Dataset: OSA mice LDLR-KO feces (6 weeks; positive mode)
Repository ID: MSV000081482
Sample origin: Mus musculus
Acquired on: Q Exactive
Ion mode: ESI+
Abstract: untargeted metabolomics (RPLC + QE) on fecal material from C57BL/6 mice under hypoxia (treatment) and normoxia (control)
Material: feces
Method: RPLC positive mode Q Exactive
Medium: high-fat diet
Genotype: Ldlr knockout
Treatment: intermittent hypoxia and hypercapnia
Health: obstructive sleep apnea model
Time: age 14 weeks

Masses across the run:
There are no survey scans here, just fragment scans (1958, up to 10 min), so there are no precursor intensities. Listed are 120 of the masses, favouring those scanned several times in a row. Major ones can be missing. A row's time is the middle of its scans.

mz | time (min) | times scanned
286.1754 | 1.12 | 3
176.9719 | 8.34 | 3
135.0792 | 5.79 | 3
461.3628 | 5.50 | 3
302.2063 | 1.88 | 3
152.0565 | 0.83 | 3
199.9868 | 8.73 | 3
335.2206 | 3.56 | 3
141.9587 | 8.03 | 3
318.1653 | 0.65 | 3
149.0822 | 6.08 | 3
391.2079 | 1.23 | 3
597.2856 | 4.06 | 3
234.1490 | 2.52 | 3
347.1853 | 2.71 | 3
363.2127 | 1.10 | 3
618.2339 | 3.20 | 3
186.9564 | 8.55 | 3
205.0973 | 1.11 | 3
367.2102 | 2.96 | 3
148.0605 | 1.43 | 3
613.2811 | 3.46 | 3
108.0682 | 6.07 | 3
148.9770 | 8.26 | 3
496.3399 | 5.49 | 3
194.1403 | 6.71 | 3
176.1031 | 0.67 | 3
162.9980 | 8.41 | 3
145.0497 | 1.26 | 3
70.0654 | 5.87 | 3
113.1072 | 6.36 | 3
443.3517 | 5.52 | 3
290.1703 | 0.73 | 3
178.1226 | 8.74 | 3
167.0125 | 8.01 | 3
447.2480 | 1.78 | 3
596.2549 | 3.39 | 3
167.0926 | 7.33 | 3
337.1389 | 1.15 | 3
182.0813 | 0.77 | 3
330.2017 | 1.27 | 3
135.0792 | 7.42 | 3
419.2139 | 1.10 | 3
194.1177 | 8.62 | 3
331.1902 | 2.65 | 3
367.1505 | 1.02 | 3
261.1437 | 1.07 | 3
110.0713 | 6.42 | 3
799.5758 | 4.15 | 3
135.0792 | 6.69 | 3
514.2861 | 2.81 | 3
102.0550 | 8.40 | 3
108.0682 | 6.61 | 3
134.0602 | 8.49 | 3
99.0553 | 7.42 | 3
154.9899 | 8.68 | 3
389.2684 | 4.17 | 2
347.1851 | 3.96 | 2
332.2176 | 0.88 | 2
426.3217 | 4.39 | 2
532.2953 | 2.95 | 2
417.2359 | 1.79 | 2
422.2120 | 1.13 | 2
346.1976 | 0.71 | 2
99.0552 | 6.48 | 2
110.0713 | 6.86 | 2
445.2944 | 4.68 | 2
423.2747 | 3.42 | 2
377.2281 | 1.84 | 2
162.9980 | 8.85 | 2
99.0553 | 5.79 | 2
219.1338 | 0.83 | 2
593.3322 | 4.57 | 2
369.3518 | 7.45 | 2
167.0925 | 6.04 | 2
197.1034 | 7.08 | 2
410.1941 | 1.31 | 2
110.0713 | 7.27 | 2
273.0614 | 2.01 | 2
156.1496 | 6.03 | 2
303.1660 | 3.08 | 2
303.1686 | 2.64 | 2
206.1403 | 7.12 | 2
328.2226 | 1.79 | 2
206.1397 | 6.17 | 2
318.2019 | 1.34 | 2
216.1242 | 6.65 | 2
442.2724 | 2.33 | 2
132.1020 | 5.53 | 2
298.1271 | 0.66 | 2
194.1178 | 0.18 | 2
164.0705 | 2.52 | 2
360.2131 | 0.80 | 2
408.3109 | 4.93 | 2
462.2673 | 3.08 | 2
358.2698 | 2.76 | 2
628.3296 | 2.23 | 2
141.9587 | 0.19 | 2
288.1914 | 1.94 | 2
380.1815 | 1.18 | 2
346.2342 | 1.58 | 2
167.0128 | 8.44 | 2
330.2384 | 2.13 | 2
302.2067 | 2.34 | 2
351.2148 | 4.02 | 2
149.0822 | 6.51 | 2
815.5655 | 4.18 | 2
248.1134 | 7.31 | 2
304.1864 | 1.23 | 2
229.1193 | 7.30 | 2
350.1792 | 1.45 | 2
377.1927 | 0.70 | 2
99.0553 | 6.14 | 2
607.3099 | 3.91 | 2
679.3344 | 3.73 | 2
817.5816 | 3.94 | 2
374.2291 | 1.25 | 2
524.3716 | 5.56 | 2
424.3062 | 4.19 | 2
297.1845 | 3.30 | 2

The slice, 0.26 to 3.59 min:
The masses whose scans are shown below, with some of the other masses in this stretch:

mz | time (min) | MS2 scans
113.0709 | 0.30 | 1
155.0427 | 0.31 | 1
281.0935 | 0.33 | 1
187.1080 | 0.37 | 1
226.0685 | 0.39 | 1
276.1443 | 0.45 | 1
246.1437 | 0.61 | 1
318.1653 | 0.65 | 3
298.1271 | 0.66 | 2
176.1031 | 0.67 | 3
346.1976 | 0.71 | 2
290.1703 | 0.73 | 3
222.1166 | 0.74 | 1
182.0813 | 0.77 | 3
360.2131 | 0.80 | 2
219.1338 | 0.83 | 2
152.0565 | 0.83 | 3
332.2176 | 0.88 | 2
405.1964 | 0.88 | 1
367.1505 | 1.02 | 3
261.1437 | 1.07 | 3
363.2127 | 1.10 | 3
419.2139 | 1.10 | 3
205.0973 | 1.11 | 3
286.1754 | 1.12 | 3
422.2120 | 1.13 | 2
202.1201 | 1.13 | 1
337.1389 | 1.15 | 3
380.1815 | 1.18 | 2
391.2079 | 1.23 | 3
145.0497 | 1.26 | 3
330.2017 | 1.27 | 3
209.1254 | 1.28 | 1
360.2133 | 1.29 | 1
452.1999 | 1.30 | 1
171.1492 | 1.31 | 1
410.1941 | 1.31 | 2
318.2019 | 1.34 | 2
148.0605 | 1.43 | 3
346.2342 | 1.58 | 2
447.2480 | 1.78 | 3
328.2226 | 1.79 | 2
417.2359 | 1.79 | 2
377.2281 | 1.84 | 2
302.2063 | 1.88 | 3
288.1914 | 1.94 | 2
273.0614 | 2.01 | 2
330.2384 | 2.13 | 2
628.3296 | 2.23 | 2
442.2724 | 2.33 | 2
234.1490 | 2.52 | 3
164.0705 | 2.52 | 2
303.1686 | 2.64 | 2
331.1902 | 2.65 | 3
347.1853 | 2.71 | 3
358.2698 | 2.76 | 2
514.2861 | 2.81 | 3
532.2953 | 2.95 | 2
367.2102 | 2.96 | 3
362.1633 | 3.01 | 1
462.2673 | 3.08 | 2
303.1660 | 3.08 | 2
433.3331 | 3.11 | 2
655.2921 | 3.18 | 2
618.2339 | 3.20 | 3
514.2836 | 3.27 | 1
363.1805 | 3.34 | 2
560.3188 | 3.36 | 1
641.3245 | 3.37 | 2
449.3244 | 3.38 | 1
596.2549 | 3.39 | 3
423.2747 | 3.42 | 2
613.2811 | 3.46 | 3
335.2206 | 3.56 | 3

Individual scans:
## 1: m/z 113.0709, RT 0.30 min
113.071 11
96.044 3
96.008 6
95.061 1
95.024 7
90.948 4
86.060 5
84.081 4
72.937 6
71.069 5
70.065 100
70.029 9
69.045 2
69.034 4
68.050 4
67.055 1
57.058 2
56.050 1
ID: The ion is C5H9N2O+. Possibly formed in the source.
Annotated peaks: 68.050 C4H6N+ (loss of CH3NO) | 70.029 C3H4NO+ (loss of C2H5N) | 70.065 C4H8N+ (loss of HNCO) | 86.060 C4H8NO+ (loss of HCN) | 113.071 C5H9N2O+ (precursor)

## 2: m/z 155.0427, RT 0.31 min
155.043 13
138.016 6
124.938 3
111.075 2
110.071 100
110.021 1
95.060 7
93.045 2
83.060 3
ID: The ion is C4H8N2NaO3+. Some main peaks are unassigned, so the spectrum may be mixed.

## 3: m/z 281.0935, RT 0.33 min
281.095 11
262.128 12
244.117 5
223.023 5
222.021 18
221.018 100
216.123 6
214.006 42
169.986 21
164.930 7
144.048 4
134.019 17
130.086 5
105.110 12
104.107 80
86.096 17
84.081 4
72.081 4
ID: [M+Na]+ of C8H20NO6P, probably Glycero-3-phosphocholine, C[N+](C)(C)CCOP(=O)([O-])OCC(O)CO. The selected precursor is its M+1 isotope peak.

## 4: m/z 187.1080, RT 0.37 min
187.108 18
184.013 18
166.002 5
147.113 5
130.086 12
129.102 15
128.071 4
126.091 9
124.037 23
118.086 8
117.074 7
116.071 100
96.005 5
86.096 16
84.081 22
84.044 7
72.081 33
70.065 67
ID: The ion is C8H15N2O3+. Class: Carboxylic acids and derivatives.
Annotated peaks: 70.065 C4H8N+ | 72.081 C4H10N+ | 84.044 C4H6NO+ | 84.081 C5H10N+ | 86.096 C5H12N+ | 116.071 C5H10NO2+ (loss of C3H5NO) | 118.086 C5H12NO2+ (loss of C3H3NO) | 126.091 C7H12NO+ (loss of CH3NO2) | 128.071 C6H10NO2+ (loss of C2H5NO) | 129.102 C6H13N2O+ (loss of C2H2O2) | 130.086 C6H12NO2+ (loss of C2H3NO) | 187.108 C8H15N2O3+ (precursor)

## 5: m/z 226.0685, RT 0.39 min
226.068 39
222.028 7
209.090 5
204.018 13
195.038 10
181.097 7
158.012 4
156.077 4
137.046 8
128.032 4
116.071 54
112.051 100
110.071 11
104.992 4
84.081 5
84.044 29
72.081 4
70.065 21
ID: The ion is C8H13NNaO5+. Another ion of the same compound would help confirm this.
Annotated peaks: 70.065 C4H8N+ | 72.081 C4H10N+ | 84.044 C4H6NO+ | 84.081 C5H10N+ | 116.071 C5H10NO2+ | 128.032 C3H7NNaO3+ (loss of C5H6O2) | 226.068 C8H13NNaO5+ (precursor)

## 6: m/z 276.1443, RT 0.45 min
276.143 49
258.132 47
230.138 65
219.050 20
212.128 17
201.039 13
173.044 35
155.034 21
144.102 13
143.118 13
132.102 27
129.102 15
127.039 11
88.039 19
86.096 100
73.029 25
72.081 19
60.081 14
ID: The ion is C12H22NO6+.
Annotated peaks: 60.081 C3H10N+ | 72.081 C4H10N+ | 73.029 C3H5O2+ | 86.096 C5H12N+ | 88.039 C3H6NO2+ | 127.039 C6H7O3+ | 132.102 C6H14NO2+ | 144.102 C7H14NO2+ | 173.044 C7H9O5+ | 212.128 C11H18NO3+ (loss of CH2O2 + H2O) | 230.138 C11H20NO4+ (loss of CH2O2) | 258.132 C12H20NO5+ (loss of H2O) | 276.143 C12H22NO6+ (precursor)

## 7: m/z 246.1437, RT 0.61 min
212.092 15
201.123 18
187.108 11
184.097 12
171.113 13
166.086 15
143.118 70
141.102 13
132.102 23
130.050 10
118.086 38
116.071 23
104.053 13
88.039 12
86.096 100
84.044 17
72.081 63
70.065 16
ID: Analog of Gly-Ile (CCC(C)C(NC(=O)CN)C(=O)O); mass difference +57.0215, +C2H3NO. (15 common, 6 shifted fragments) Likely C10H19N3O4, observed as [M+H]+. The scaffold is a hypothesis.
Annotated peaks: 70.065 C4H8N+ | 72.081 C4H10N+ | 84.044 C4H6NO+ | 86.096 C5H12N+ | 88.039 C3H6NO2+ | 116.071 C5H10NO2+ | 118.086 C5H12NO2+ | 130.050 C5H8NO3+ | 132.102 C6H14NO2+ | 141.102 C7H13N2O+ | 143.118 C7H15N2O+ | 171.113 C8H15N2O2+ (loss of C2H5NO2) | 187.108 C8H15N2O3+ (loss of C2H5NO) | 201.123 C9H17N2O3+ (loss of CH3NO)

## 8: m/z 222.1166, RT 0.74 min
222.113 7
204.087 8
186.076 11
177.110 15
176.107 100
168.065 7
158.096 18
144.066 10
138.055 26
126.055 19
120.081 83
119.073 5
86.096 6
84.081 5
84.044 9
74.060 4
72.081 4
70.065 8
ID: Fragments with one fitting formula: 86.096 C5H12N+, 84.081 C5H10N+, 70.065 C4H8N+.

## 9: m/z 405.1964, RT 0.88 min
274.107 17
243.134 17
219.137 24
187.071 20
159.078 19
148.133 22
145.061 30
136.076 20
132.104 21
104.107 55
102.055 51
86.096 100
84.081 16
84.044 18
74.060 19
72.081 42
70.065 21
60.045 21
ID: Fragments with one fitting formula: 148.133 C7H18NO2+, 145.061 C5H9N2O3+, 104.107 C5H14NO+, 102.055 C4H8NO2+, 86.096 C5H12N+, 84.081 C5H10N+, 84.044 C4H6NO+, 74.060 C3H8NO+, 72.081 C4H10N+, 70.065 C4H8N+, 60.045 C2H6NO+. Commonly read as 104.107 (choline), 86.096 (leucine or isoleucine immonium), 84.081 (lysine or pipecolate immonium), though other structures fit.

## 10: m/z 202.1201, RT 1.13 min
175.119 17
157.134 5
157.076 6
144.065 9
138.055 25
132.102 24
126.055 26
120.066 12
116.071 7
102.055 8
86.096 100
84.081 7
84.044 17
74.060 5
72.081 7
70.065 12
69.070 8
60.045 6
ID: Fragments with one fitting formula: 157.076 C10H9N2+, 144.065 C6H10NO3+, 120.066 C4H10NO3+, 116.071 C5H10NO2+, 102.055 C4H8NO2+, 86.096 C5H12N+, 84.081 C5H10N+, 84.044 C4H6NO+, 74.060 C3H8NO+, 72.081 C4H10N+, 70.065 C4H8N+, 69.070 C5H9+, 60.045 C2H6NO+. Commonly read as 86.096 (leucine or isoleucine immonium), 84.044 (glutamate or glutamine fragment), though other structures fit.

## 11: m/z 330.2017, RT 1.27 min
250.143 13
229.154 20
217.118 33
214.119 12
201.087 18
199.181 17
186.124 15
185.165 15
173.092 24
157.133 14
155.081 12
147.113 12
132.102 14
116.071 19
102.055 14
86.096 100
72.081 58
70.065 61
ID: Ion C15H28N3O5+, likely [M+H]+ of C15H27N3O5; structure open.
Annotated peaks: 70.065 C4H8N+ | 72.081 C4H10N+ | 86.096 C5H12N+ | 102.055 C4H8NO2+ | 116.071 C5H10NO2+ | 132.102 C6H14NO2+ | 147.113 C6H15N2O2+ | 155.081 C7H11N2O2+ | 157.133 C8H17N2O+ | 173.092 C7H13N2O3+ | 185.165 C10H21N2O+ | 186.124 C8H16N3O2+ | 199.181 C11H23N2O+ | 201.087 C8H13N2O4+ | 214.119 C9H16N3O3+ | 217.118 C9H17N2O4+ | 229.154 C11H21N2O3+ | 250.143 C14H20NO3+

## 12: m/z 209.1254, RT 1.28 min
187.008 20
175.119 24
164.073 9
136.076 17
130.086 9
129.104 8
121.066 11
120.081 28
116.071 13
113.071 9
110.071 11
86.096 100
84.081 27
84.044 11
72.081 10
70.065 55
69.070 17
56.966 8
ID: Ion formula probably C9H18N2NaO2+. Another ion of the same compound would help confirm this.
Annotated peaks: 69.070 C5H9+ | 70.065 C4H8N+ | 72.081 C4H10N+ | 84.044 C4H6NO+ | 84.081 C5H10N+ | 86.096 C5H12N+ | 113.071 C5H9N2O+ (loss of C4H9NaO) | 116.071 C5H10NO2+ (loss of C4H8NNa) | 120.081 C8H10N+ | 130.086 C6H12NO2+ (loss of C3H6NNa) | 136.076 C8H10NO+

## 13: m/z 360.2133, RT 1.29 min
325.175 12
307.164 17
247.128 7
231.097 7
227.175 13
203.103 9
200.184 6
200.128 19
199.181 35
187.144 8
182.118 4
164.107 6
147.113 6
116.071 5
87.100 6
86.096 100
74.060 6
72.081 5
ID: [M+H]+ of C16H29N3O6; a weak lead is Leu-Leu-Asp, CC(C)CC(N)C(=O)NC(CC(C)C)C(=O)NC(CC(=O)O)C(=O)O or something close to it.
Annotated peaks: 72.081 C4H10N+ | 74.060 C3H8NO+ | 86.096 C5H12N+ | 116.071 C5H10NO2+ | 147.113 C6H15N2O2+ | 164.107 C10H14NO+ | 182.118 C10H16NO2+ | 187.144 C9H19N2O2+ | 199.181 C11H23N2O+ | 200.128 C10H18NO3+ | 203.103 C8H15N2O4+ | 227.175 C12H23N2O2+ | 231.097 C9H15N2O5+ | 247.128 C10H19N2O5+ | 307.164 C16H23N2O4+ (loss of 2 H2O + NH3) | 325.175 C16H25N2O5+ (loss of H2O + NH3)
Chance of each structure for C16H29N3O6 [M+H]+: Leu-Leu-Asp, CC(C)CC(N)C(=O)NC(CC(C)C)C(=O)NC(CC(=O)O)C(=O)O, p=0.30 | Leu-Ile-Asp, CCC(C)C(NC(=O)C(N)CC(C)C)C(=O)NC(CC(=O)O)C(=O)O, p=0.07 | Ile-Leu-Asp, CCC(C)C(N)C(=O)NC(CC(C)C)C(=O)NC(CC(=O)O)C(=O)O, p=0.05 | Ile-Ile-Asp, CCC(C)C(N)C(=O)NC(C(=O)NC(CC(=O)O)C(=O)O)C(C)CC, p=0.05 | none of these, p=0.53

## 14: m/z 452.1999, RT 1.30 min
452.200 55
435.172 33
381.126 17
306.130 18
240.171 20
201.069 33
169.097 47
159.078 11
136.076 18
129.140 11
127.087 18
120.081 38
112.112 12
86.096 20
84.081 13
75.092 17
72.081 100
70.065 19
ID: Ion formula probably C19H31N3NaO8+. Another ion of the same compound would help confirm this.
Annotated peaks: 70.065 C4H8N+ | 72.081 C4H10N+ | 75.092 C3H11N2+ | 84.081 C5H10N+ | 86.096 C5H12N+ | 112.112 C7H14N+ | 120.081 C8H10N+ | 127.087 C6H11N2O+ | 136.076 C8H10NO+ | 159.078 C9H12NaO+ | 169.097 C8H13N2O2+ | 201.069 C16H9+ | 240.171 C12H22N3O2+ | 381.126 C15H22N2NaO8+ (loss of C4H9N) | 435.172 C19H28N2NaO8+ (loss of NH3) | 452.200 C19H31N3NaO8+ (precursor)

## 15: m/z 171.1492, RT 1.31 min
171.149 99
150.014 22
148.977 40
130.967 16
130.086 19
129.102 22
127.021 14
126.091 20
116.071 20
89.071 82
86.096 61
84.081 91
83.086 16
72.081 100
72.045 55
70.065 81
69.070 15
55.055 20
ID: Ion C9H19N2O+, likely [M+H]+ of C9H18N2O; structure open.
Annotated peaks: 55.055 C4H7+ | 69.070 C5H9+ | 70.065 C4H8N+ | 72.045 C3H6NO+ (loss of C6H13N) | 72.081 C4H10N+ (loss of C5H9NO) | 83.086 C6H11+ (loss of C3H8N2O) | 84.081 C5H10N+ (loss of C4H9NO) | 86.096 C5H12N+ (loss of C4H7NO) | 89.071 C3H9N2O+ (loss of C6H10) | 126.091 C7H12NO+ (loss of C2H7N) | 129.102 C6H13N2O+ (loss of C3H6) | 171.149 C9H19N2O+ (precursor)

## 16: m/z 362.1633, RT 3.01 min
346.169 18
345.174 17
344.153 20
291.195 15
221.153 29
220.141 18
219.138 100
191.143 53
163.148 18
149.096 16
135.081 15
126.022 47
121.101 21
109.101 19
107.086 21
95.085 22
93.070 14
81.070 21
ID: Ion formula probably C16H28NO6S+.
Annotated peaks: 81.070 C6H9+ | 93.070 C7H9+ | 95.085 C7H11+ | 107.086 C8H11+ | 109.101 C8H13+ | 121.101 C9H13+ | 126.022 C2H8NO3S+ | 135.081 C9H11O+ | 149.096 C10H13O+ | 163.148 C12H19+ | 191.143 C13H19O+ | 219.138 C14H19O2+ | 221.153 C14H21O2+ | 344.153 C16H26NO5S+ (loss of H2O)

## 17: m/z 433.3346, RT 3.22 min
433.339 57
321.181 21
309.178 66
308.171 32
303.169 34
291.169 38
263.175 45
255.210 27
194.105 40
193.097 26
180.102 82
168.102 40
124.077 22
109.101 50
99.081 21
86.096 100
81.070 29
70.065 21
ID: Fragments with one fitting formula: 109.101 C8H13+, 99.081 C6H11O+, 86.096 C5H12N+, 81.070 C6H9+, 70.065 C4H8N+. Commonly read as 86.096 (leucine or isoleucine immonium), 70.065 (proline immonium), though other structures fit.

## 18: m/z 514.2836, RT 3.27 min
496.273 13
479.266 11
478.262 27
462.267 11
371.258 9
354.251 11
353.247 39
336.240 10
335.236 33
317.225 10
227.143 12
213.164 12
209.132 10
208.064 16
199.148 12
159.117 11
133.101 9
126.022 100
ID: [M+H]+ of C26H43NO7S; best candidate, uncertain: 7-oxo-taurodeoxycholate, CC(CCC(=O)NCCS(=O)(=O)O)C1CCC2C3C(=O)CC4CC(O)CCC4(C)C3CC(O)C12C. Class: Steroids and steroid derivatives.
Annotated peaks: 126.022 C2H8NO3S+ | 133.101 C10H13+ | 159.117 C12H15+ | 199.148 C15H19+ | 208.064 C7H14NO4S+ | 209.132 C16H17+ | 213.164 C16H21+ | 227.143 C16H19O+ | 317.225 C24H29+ | 335.236 C24H31O+ | 353.247 C24H33O2+ | 371.258 C24H35O3+ | 478.262 C26H40NO5S+ (loss of 2 H2O) | 496.273 C26H42NO6S+ (loss of H2O)
Chance of each structure for C26H43NO7S [M+H]+: 7-oxo-taurodeoxycholate, CC(CCC(=O)NCCS(=O)(=O)O)C1CCC2C3C(=O)CC4CC(O)CCC4(C)C3CC(O)C12C, p=0.51 | none of these, p=0.49

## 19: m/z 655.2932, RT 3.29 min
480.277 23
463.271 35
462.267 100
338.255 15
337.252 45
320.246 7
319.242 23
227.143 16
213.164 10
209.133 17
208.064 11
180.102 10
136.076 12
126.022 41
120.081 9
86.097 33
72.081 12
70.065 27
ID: Ion C28H51N2O11S2+, likely [M+NH4]+ of C28H47NO11S2; structure open.
Annotated peaks: 70.065 C4H8N+ | 72.081 C4H10N+ | 86.097 C5H12N+ | 120.081 C8H10N+ | 126.022 C2H8NO3S+ | 136.076 C8H10NO+ | 180.102 C10H14NO2+ | 208.064 C7H14NO4S+ | 213.164 C16H21+ | 227.143 C16H19O+

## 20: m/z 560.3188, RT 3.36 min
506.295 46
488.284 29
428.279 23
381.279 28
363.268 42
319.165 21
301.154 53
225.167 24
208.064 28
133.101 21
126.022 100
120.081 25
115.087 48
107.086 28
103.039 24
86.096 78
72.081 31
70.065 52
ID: Losses from the precursor: C5H8O4 to 428.279. Fragments with one fitting formula: 133.101 C10H13+, 120.081 C8H10N+, 115.087 C5H11N2O+, 107.086 C8H11+, 103.039 C4H7O3+, 86.096 C5H12N+, 72.081 C4H10N+, 70.065 C4H8N+. Commonly read as 120.081 (phenylalanine immonium), 86.096 (leucine or isoleucine immonium), 70.065 (proline immonium), though other structures fit.

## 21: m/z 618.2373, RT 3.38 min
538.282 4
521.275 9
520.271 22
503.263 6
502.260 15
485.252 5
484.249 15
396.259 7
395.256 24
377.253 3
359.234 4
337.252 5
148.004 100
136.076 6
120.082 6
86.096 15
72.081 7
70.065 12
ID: [M+Na]+ of C26H45NO10S2; a weak lead is 3-Sulfocholyltaurine, CC(CCC(=O)NCCS(=O)(=O)O)C1CCC2C3C(O)CC4CC(OS(=O)(=O)O)CCC4(C)C3CC(O)C12C or something close to it. Class: Steroids and steroid derivatives.
Annotated peaks: 70.065 C4H8N+ | 72.081 C4H10N+ | 86.096 C5H12N+ | 136.076 C8H10NO+ | 520.271 C26H43NNaO6S+ (loss of H2O4S) | 538.282 C26H45NNaO7S+ (loss of SO3)
Chance of each structure for C26H45NO10S2 [M+Na]+: 3-Sulfocholyltaurine, CC(CCC(=O)NCCS(=O)(=O)O)C1CCC2C3C(O)CC4CC(OS(=O)(=O)O)CCC4(C)C3CC(O)C12C, p=0.14 | CC(CCC(=O)NCCS(=O)(=O)O)C1CCC2C3C(OS(=O)(=O)O)CC4CC(O)CCC4(C)C3CC(O)C12C, p=0.09 | CC(CCC(=O)NCCS(=O)(=O)O)C1CCC2C3C(OS(=O)(=O)O)C(O)C4CC(O)CCC4(C)C3CCC12C, p=0.07 | none of these, p=0.70

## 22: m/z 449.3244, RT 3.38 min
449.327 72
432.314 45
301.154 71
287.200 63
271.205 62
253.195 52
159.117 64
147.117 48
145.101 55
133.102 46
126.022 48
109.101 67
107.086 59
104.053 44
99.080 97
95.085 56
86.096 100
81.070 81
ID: Fragments with one fitting formula: 159.117 C12H15+, 147.117 C11H15+, 145.101 C11H13+, 133.102 C10H13+, 109.101 C8H13+, 107.086 C8H11+, 95.085 C7H11+, 86.096 C5H12N+, 81.070 C6H9+. Commonly read as 86.096 (leucine or isoleucine immonium), though other structures fit.

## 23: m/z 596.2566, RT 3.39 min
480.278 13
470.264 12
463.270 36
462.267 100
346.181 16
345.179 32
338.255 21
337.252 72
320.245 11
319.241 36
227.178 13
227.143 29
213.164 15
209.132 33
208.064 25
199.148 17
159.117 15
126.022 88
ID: [M+H]+ of C26H45NO10S2; a weak lead is 3-Sulfocholyltaurine, CC(CCC(=O)NCCS(=O)(=O)O)C1CCC2C3C(O)CC4CC(OS(=O)(=O)O)CCC4(C)C3CC(O)C12C or something close to it. Class: Steroids and steroid derivatives.
Annotated peaks: 126.022 C2H8NO3S+ | 159.117 C12H15+ | 199.148 C15H19+ | 208.064 C7H14NO4S+ | 209.132 C16H17+ | 213.164 C16H21+ | 227.143 C16H19O+ | 227.178 C17H23+ | 319.241 C24H31+ | 337.252 C24H33O+ | 462.267 C22H40NO9+ | 480.278 C22H42NO10+
Chance of each structure for C26H45NO10S2 [M+H]+: 3-Sulfocholyltaurine, CC(CCC(=O)NCCS(=O)(=O)O)C1CCC2C3C(O)CC4CC(OS(=O)(=O)O)CCC4(C)C3CC(O)C12C, p=0.40 | CC(CCC(=O)NCCS(=O)(=O)O)C1CCC2C3C(OS(=O)(=O)O)CC4CC(O)CCC4(C)C3CC(O)C12C, p=0.13 | CC(CCC(=O)NCCS(=O)(=O)O)C1CCC2C3C(OS(=O)(=O)O)C(O)C4CC(O)CCC4(C)C3CCC12C, p=0.06 | none of these, p=0.41

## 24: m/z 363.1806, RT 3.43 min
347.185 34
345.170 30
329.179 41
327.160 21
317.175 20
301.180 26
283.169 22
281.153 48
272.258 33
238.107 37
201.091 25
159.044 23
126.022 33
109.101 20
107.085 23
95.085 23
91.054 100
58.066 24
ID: Ion C20H27O6+, likely [M+H]+ of C20H26O6; structure open.
Annotated peaks: 91.054 C7H7+ | 95.085 C7H11+ | 107.085 C8H11+ | 109.101 C8H13+ | 159.044 C10H7O2+ | 201.091 C13H13O2+ | 281.153 C19H21O2+ | 283.169 C19H23O2+ (loss of CH4O4) | 301.180 C19H25O3+ (loss of CH2O3) | 317.175 C19H25O4+ (loss of CH2O2) | 327.160 C20H23O4+ (loss of 2 H2O) | 345.170 C20H25O5+ (loss of H2O)

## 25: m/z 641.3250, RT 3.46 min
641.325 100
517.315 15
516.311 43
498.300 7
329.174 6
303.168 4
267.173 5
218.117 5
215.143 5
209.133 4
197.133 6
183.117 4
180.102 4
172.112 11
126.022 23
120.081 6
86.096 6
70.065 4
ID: Fragments with one fitting formula: 172.112 C12H14N+, 120.081 C8H10N+, 86.096 C5H12N+, 70.065 C4H8N+. Ranked ion formulas (unconfirmed): C31H49N2O12+, score 0.10.

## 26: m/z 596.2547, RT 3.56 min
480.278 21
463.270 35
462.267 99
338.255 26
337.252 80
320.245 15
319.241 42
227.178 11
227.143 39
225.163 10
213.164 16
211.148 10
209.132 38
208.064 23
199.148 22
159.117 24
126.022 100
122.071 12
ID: [M+H]+ of C26H45NO10S2; a weak lead is 3-Sulfocholyltaurine, CC(CCC(=O)NCCS(=O)(=O)O)C1CCC2C3C(O)CC4CC(OS(=O)(=O)O)CCC4(C)C3CC(O)C12C or something close to it. Class: Steroids and steroid derivatives.
Annotated peaks: 126.022 C2H8NO3S+ | 159.117 C12H15+ | 199.148 C15H19+ | 208.064 C7H14NO4S+ | 209.132 C16H17+ | 211.148 C16H19+ | 213.164 C16H21+ | 225.163 C17H21+ | 227.143 C16H19O+ | 319.241 C24H31+ | 337.252 C24H33O+ | 462.267 C22H40NO9+ | 480.278 C22H42NO10+
Chance of each structure for C26H45NO10S2 [M+H]+: 3-Sulfocholyltaurine, CC(CCC(=O)NCCS(=O)(=O)O)C1CCC2C3C(O)CC4CC(OS(=O)(=O)O)CCC4(C)C3CC(O)C12C, p=0.17 | CC(CCC(=O)NCCS(=O)(=O)O)C1CCC2C3C(OS(=O)(=O)O)CC4CC(O)CCC4(C)C3CC(O)C12C, p=0.09 | CC(CCC(=O)NCCS(=O)(=O)O)C1CCC2C3C(OS(=O)(=O)O)C(O)C4CC(O)CCC4(C)C3CCC12C, p=0.05 | none of these, p=0.69

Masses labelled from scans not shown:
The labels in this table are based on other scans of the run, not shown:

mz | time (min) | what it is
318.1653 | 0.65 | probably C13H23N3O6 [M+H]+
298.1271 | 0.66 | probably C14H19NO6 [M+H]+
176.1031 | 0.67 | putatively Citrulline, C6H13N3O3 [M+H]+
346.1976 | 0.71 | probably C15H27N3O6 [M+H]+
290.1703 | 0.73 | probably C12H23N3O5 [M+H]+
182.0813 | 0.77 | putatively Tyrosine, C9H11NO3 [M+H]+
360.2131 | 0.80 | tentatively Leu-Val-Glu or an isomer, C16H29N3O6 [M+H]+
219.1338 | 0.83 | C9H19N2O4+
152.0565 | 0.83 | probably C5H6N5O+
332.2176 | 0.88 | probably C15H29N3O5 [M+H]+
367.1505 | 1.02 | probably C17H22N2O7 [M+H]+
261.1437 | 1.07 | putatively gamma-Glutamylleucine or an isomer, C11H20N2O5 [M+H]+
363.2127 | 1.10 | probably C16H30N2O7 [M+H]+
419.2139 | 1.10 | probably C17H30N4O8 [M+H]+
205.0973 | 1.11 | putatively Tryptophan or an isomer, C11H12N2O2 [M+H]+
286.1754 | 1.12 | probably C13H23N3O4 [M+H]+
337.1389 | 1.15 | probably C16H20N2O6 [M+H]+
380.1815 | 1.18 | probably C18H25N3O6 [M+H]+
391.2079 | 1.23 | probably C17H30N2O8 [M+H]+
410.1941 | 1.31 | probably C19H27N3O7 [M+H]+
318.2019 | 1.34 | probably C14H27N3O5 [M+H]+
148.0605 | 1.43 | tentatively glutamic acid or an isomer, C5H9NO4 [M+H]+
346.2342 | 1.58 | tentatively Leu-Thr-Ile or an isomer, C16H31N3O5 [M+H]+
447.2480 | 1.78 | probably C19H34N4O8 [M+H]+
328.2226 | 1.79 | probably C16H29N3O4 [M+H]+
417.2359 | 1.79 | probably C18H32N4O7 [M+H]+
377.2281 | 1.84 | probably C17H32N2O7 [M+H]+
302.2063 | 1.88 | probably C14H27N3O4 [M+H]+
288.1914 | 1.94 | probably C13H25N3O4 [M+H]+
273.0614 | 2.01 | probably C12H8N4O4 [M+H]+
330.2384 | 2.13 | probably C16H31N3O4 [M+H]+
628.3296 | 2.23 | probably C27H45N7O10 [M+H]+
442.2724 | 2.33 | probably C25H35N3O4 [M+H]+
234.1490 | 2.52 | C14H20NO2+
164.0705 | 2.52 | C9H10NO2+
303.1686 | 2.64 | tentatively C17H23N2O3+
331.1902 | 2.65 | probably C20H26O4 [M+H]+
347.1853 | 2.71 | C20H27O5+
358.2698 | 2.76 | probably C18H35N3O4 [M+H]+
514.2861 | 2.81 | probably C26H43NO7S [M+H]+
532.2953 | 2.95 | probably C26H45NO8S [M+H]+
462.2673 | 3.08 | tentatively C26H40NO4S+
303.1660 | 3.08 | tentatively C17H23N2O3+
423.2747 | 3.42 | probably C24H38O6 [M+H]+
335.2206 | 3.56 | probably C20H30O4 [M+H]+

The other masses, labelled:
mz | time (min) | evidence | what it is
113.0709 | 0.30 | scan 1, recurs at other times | C5H9N2O+ (perhaps background, or a peak's tail)
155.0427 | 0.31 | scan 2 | probably C4H8N2NaO3+ (the spectrum may be mixed)
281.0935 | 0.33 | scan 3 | perhaps an isotope peak of C8H20NNaO6P+
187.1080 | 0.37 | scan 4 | C8H15N2O3+
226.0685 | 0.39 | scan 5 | probably C8H13NNaO5+
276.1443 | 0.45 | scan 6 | C12H22NO6+
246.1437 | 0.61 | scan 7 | probably C10H19N3O4 [M+H]+
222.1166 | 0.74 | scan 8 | unknown
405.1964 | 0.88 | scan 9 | unknown
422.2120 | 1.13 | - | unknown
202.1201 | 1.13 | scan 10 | unknown
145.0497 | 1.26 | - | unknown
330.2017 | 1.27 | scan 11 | probably C15H27N3O5 [M+H]+
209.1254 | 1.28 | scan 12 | tentatively C9H18N2NaO2+
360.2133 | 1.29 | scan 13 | tentatively Leu-Leu-Asp or an isomer, C16H29N3O6 [M+H]+
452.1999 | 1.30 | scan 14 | tentatively C19H31N3NaO8+
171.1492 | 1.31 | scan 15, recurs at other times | probably C9H18N2O [M+H]+ (perhaps background, or a peak's tail)
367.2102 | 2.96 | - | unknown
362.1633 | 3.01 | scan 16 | tentatively C16H28NO6S+
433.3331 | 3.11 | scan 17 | unknown
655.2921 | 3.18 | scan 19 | probably C28H47NO11S2 [M+NH4]+
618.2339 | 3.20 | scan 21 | tentatively 3-Sulfocholyltaurine or an isomer, C26H45NO10S2 [M+Na]+
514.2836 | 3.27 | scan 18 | tentatively 7-oxo-taurodeoxycholate, C26H43NO7S [M+H]+
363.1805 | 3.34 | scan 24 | probably C20H26O6 [M+H]+
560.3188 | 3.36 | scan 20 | unknown
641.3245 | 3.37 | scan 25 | unknown
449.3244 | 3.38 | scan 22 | unknown
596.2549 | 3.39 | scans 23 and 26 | tentatively 3-Sulfocholyltaurine or an isomer, C26H45NO10S2 [M+H]+
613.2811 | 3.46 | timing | probably [M+NH4]+ of the molecule that gives 596.2549 (tentatively 3-Sulfocholyltaurine or an isomer)

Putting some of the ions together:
- At 3.39 min, 2 masses probably come from one molecule, tentatively 3-Sulfocholyltaurine or an isomer (C26H45NO10S2): 596.2549 [M+H]+ and 613.2811 [M+NH4]+.